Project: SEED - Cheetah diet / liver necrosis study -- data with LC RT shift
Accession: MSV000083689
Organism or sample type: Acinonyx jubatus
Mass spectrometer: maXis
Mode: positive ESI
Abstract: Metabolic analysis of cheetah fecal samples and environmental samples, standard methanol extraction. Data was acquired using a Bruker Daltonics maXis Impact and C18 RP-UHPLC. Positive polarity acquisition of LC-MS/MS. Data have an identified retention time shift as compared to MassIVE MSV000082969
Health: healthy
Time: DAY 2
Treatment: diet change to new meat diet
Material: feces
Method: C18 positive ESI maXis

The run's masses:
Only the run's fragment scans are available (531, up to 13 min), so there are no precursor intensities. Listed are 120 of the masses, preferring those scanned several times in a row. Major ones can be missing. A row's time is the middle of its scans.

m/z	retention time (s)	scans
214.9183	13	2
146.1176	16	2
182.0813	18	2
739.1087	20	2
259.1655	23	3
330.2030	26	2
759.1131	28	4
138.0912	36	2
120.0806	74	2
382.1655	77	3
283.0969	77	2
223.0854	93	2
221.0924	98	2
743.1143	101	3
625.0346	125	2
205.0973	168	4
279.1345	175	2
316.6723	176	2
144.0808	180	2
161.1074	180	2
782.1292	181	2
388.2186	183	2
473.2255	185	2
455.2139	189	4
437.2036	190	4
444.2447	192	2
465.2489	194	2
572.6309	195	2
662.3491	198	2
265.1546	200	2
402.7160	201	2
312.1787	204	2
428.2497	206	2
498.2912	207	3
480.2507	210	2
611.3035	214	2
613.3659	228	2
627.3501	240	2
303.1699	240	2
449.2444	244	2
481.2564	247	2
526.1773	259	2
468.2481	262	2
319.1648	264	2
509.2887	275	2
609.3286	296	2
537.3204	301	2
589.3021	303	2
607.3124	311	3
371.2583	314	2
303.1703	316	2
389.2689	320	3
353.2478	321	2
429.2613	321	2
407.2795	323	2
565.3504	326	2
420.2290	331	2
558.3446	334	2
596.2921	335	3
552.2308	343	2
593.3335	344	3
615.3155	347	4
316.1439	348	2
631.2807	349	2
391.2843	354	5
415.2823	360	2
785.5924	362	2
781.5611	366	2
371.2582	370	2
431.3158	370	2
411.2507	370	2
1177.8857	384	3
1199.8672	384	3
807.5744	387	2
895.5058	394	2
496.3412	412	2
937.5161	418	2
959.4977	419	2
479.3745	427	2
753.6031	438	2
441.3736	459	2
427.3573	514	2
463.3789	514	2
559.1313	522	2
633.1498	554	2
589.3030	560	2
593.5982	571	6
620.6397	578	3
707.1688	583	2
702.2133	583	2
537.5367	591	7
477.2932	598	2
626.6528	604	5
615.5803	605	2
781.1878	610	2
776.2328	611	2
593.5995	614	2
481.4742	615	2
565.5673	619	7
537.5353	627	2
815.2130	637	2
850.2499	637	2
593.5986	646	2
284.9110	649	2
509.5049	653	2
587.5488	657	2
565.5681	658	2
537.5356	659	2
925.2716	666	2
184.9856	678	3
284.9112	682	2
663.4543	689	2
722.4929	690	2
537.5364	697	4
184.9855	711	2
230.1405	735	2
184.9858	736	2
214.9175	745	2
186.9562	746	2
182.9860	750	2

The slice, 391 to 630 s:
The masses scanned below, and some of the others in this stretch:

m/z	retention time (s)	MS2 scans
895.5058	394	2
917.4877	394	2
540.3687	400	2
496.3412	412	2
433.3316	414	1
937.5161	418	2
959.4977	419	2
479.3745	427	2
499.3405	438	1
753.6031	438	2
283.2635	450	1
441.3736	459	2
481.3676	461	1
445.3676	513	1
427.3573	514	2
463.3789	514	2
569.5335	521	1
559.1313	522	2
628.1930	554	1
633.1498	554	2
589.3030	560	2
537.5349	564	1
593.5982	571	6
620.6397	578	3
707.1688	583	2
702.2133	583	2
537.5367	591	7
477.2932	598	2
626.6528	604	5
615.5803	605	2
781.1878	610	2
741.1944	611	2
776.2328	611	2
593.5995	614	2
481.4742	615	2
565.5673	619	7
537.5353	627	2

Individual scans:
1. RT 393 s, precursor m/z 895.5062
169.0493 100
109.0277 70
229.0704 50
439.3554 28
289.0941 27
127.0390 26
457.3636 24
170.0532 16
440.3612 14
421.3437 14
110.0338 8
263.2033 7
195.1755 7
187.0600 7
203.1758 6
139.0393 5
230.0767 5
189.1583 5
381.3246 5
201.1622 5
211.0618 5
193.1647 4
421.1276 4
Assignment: Tentative composition C47H75O16+. Another ion of the same compound would help confirm this. Estimated probability 0.65.
Peak formulas, by exact mass:
- 109.0277 C6H5O2+
- 127.0390 C6H7O3+
- 139.0393 C7H7O3+
- 169.0493 C8H9O4+
- 187.0600 C8H11O5+
- 229.0704 C10H13O6+
- 421.1276 C24H21O7+
- 439.3554 C30H47O2+

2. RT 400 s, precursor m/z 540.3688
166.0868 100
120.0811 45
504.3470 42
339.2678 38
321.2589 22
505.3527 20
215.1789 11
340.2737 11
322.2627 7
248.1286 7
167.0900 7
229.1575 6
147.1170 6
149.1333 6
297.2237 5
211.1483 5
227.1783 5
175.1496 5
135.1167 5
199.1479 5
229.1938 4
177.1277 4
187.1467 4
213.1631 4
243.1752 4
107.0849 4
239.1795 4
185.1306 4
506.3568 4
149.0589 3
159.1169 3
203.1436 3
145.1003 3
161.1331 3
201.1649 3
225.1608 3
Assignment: Likely Phe-DCA, CC(CCC(=O)NC(Cc1ccccc1)C(=O)O)C1CCC2C3CCC4CC(O)CCC4(C)C3CC(O)C12C (C33H49NO5, [M+H]+). Estimated probability 0.73. Class: Steroids and steroid derivatives.
Peak formulas, by exact mass:
- 107.0849 C8H11+
- 120.0811 C8H10N+ phenylalanine immonium
- 135.1167 C10H15+
- 147.1170 C11H15+
- 149.1333 C11H17+
- 166.0868 C9H12NO2+ (*NC(Cc1ccccc1)C(=O)O)
- 177.1277 C12H17O+
- 199.1479 C15H19+
- 211.1483 C16H19+
- 213.1631 C16H21+
- 215.1789 C16H23+
- 239.1795 C18H23+
- 243.1752 C17H23O+
- 248.1286 C14H18NO3+ (*C(C)CCC(=O)NC(Cc1ccccc1)C(=O)O)
- 321.2589 C24H33+
- 339.2678 C24H35O+
- 504.3470 C33H46NO3+
Possible structures for C33H49NO5 [M+H]+ (probability):
- Phe-DCA, CC(CCC(=O)NC(Cc1ccccc1)C(=O)O)C1CCC2C3CCC4CC(O)CCC4(C)C3CC(O)C12C (73%)
- Phenylalanine conjugated chenodeoxycholic acid, CC(CCC(=O)NC(Cc1ccccc1)C(=O)O)C1CCC2C3C(O)CC4CC(O)CCC4(C)C3CCC12C (4%)
- none of these (23%)

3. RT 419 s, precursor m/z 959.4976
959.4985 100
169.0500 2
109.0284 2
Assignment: Likely formula C49H76O17 ([M+Na]+, ion C49H76NaO17+). Another ion of the same compound would help confirm this. Estimated probability 0.87.
Peak formulas, by exact mass:
- 109.0284 C6H5O2+
- 169.0500 C8H9O4+
- 959.4985 precursor

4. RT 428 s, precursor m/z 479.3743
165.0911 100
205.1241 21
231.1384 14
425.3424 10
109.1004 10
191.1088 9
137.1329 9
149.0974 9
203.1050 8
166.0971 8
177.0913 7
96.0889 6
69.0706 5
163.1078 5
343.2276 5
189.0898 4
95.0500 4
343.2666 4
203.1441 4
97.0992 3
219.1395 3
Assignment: [M+H]+ of C29H50O5; a weak lead is Cc1c(C)c2c(c(C)c1O)CCC(C)(CCCC(C)CCCC(C)(O)CCC(O)C(C)(C)O)O2 or something close to it. Estimated probability 0.52. Class: Prenol lipids. This scan alone may not settle the call.
Peak formulas, by exact mass:
- 69.0706 C5H9+
- 109.1004 C8H13+
- 137.1329 C10H17+
- 165.0911 C10H13O2+
- 177.0913 C11H13O2+
- 231.1384 C15H19O2+
- 425.3424 C29H45O2+
Possible structures for C29H50O5 [M+H]+ (probability):
- Cc1c(C)c2c(c(C)c1O)CCC(C)(CCCC(C)CCCC(C)(O)CCC(O)C(C)(C)O)O2 (41%)
- Cc1c(C)c2c(c(C)c1O)CCC(C)(CCCC(CO)CCCC(CO)CCCC(C)CO)O2 (8%)
- CCC(O)C(O)CCC(C)(O)CCCC(C)CCCC1(C)CCc2c(C)c(O)c(C)c(C)c2O1 (6%)
- none of these (45%)

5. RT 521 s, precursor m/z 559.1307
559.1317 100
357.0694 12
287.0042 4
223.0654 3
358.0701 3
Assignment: Likely siloxane background ion. This scan alone may not settle the call. Estimated probability 0.93.

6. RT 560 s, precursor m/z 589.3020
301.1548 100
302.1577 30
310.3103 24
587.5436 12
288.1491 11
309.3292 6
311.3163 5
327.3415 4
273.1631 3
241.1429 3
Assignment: Likely formula C33H40N4O6 ([M+H]+, ion C33H41N4O6+). Estimated probability 0.74.
Peak formulas, by exact mass:
- 288.1491 C19H18N3+
- 301.1548 C17H21N2O3+
Possible structures for C33H40N4O6 [M+H]+ (probability):
- CCC1=C(C)C(=Cc2[nH]c(Cc3[nH]c(C=C4NC(=O)C(CC)=C4C)c(C)c3CCC(=O)O)c(CCC(=O)O)c2C)NC1=O (25%)
- CCC1=C(C)C(=Cc2[nH]c(Cc3[nH]c(C=C4NC(=O)C(C)=C4CC)c(C)c3CCC(=O)O)c(CCC(=O)O)c2C)NC1=O (20%)
- CCC1=C(C)C(=O)N=C1Cc1[nH]c(Cc2[nH]c(CC3=NC(=O)C(C)=C3CC)c(C)c2CCC(=O)O)c(CCC(=O)O)c1C (6%)
- CCC1=C(C)C(=O)NC1=Cc1[nH]c(Cc2[nH]c(CC3=NC(=O)C(C)=C3CC)c(CCC(=O)O)c2C)c(C)c1CCC(=O)O (4%)
- none of these (45%)

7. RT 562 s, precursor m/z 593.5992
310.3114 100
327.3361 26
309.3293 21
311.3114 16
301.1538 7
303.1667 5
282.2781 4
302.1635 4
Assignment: Likely CCCCCCCCCCCCCCCCCC(=O)NCCNC(=O)CCCCCCCCCCCCCCCCC or a close isomer (C38H76N2O2, [M+H]+). Estimated probability 0.75. Class: Fatty Acyls.
Peak formulas, by exact mass:
- 282.2781 C18H36NO+
- 310.3114 C20H40NO+
- 327.3361 C20H43N2O+

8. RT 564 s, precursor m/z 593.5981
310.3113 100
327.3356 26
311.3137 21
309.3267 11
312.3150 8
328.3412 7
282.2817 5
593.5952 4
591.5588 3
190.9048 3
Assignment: Likely CCCCCCCCCCCCCCCCCC(=O)NCCNC(=O)CCCCCCCCCCCCCCCCC or a close isomer (C38H76N2O2, [M+H]+). Estimated probability 0.75. Class: Fatty Acyls.
Peak formulas, by exact mass:
- 309.3267 C20H41N2+
- 310.3113 C20H40NO+
- 327.3356 C20H43N2O+
- 593.5952 precursor

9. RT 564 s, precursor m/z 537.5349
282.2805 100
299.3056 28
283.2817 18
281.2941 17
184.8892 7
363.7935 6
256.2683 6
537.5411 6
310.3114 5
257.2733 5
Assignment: Composition C34H69N2O2+; not identified further.

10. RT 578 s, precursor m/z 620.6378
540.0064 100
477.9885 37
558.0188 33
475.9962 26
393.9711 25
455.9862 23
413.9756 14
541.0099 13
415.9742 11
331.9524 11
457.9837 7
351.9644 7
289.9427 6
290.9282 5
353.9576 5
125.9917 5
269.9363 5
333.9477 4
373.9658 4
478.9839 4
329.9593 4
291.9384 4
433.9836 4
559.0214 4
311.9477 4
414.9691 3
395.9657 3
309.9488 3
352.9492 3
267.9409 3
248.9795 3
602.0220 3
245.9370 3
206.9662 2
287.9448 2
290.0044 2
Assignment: Likely inorganic or metal-containing ion. This scan alone may not settle the call. Estimated probability 0.62.

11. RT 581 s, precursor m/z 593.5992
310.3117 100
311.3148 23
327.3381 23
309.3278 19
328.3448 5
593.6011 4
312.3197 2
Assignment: Likely CCCCCCCCCCCCCCCCCC(=O)NCCNC(=O)CCCCCCCCCCCCCCCCC or a close isomer (C38H76N2O2, [M+H]+). Estimated probability 0.75. Class: Fatty Acyls.
Peak formulas, by exact mass:
- 309.3278 C20H41N2+
- 310.3117 C20H40NO+
- 327.3381 C20H43N2O+
- 593.6011 precursor

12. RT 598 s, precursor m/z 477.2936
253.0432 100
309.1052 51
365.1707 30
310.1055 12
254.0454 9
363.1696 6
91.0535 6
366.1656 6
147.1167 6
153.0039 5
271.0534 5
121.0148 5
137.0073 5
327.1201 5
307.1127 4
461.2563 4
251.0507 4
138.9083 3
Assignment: Small ions: 147.1167 C11H15+, 91.0535 C7H7+.

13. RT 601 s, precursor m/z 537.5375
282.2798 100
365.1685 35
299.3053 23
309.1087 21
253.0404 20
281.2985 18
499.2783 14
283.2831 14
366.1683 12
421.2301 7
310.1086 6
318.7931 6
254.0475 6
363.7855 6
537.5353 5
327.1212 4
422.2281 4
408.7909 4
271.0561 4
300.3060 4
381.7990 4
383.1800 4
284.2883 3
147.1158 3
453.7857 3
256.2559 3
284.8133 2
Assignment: Likely N-[2-(hexadecanoylamino)ethyl]hexadecanamide, CCCCCCCCCCCCCCCC(=O)NCCNC(=O)CCCCCCCCCCCCCCC or a close isomer (C34H68N2O2, [M+H]+).

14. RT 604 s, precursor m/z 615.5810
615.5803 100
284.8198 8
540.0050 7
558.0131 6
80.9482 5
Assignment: Composition C38H76N2NaO2+; not identified further. Another ion of the same compound would help confirm this.

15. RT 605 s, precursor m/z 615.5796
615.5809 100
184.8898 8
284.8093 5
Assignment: Likely inorganic or metal-containing ion. Estimated probability 0.80.

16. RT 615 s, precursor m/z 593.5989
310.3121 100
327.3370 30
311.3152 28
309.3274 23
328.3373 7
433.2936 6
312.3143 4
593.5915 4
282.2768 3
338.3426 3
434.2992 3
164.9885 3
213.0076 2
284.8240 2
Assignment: Tentative composition C38H77N2O2+. The call may need more than this one scan.

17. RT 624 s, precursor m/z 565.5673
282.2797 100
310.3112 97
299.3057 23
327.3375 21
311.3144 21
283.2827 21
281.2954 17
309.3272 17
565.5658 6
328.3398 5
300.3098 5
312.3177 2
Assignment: Likely N-[2-(hexadecanoylamino)ethyl]octadecanamide, CCCCCCCCCCCCCCCCCC(=O)NCCNC(=O)CCCCCCCCCCCCCCC or a close isomer (C36H72N2O2, [M+H]+). Estimated probability 0.73. Class: Fatty Acyls.
Peak formulas, by exact mass:
- 281.2954 C18H37N2+
- 282.2797 C18H36NO+
- 299.3057 C18H39N2O+
- 309.3272 C20H41N2+
- 310.3112 C20H40NO+
- 327.3375 C20H43N2O+
- 565.5658 precursor

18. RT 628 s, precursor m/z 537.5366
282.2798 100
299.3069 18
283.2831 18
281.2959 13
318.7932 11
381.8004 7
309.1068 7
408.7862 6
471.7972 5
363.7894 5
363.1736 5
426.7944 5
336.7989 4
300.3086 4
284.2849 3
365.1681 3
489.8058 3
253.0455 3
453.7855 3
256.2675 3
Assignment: [M+H]+ of C34H68N2O2; a weak lead is N-[2-(hexadecanoylamino)ethyl]hexadecanamide, CCCCCCCCCCCCCCCC(=O)NCCNC(=O)CCCCCCCCCCCCCCC or something close to it. This scan alone may not settle the call. Estimated probability 0.54.
Peak formulas, by exact mass:
- 281.2959 C18H37N2+
- 282.2798 C18H36NO+
- 299.3069 C18H39N2O+

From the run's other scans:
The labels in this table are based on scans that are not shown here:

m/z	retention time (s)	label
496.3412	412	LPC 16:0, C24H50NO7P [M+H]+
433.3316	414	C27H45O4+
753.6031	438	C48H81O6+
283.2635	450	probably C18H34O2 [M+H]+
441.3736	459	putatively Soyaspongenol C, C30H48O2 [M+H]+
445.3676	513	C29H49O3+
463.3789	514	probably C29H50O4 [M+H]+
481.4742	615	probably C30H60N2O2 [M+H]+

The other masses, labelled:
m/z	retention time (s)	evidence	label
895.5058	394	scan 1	tentatively C47H75O16+
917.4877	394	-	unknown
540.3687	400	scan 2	likely Phe-DCA, C33H49NO5 [M+H]+
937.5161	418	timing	probably [M+H]+ of the molecule that gives 959.4977 (C49H76O17)
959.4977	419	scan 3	probably C49H76O17 [M+Na]+
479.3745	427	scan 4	tentatively Cc1c(C)c2c(c(C)c1O)CCC(C)(CCCC(C)CCCC(C)(O)CCC(O)C(C)(C)O)O2 or an isomer, C29H50O5 [M+H]+
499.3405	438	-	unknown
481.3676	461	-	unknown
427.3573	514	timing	probably [M+H-2H2O]+ of the molecule that gives 463.3789 (C29H50O4)
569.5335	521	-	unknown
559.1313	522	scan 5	probably a siloxane background ion
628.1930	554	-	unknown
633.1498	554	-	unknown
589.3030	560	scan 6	probably C33H40N4O6 [M+H]+
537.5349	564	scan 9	probably C34H69N2O2+
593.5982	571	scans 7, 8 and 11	likely CCCCCCCCCCCCCCCCCC(=O)NCCNC(=O)CCCCCCCCCCCCCCCCC or an isomer, C38H76N2O2 [M+H]+, usually a lab contaminant
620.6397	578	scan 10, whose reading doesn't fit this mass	unknown
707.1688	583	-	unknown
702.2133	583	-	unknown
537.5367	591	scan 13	likely N-[2-(hexadecanoylamino)ethyl]hexadecanamide or an isomer, C34H68N2O2 [M+H]+, usually a lab contaminant
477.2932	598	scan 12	unknown
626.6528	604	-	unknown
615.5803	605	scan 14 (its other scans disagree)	probably C38H76N2NaO2+
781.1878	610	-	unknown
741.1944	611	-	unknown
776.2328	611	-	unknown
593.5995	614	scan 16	tentatively C38H77N2O2+
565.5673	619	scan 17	likely N-[2-(hexadecanoylamino)ethyl]octadecanamide or an isomer, C36H72N2O2 [M+H]+, usually a lab contaminant
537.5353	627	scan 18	tentatively N-[2-(hexadecanoylamino)ethyl]hexadecanamide or an isomer, C34H68N2O2 [M+H]+, usually a lab contaminant

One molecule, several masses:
- At 419 s, 2 masses probably come from one molecule, C49H76O17: 959.4977 [M+Na]+ and 937.5161 [M+H]+.
- At 514 s, 2 masses probably come from one molecule, C29H50O4: 463.3789 [M+H]+ and 427.3573 [M+H-2H2O]+.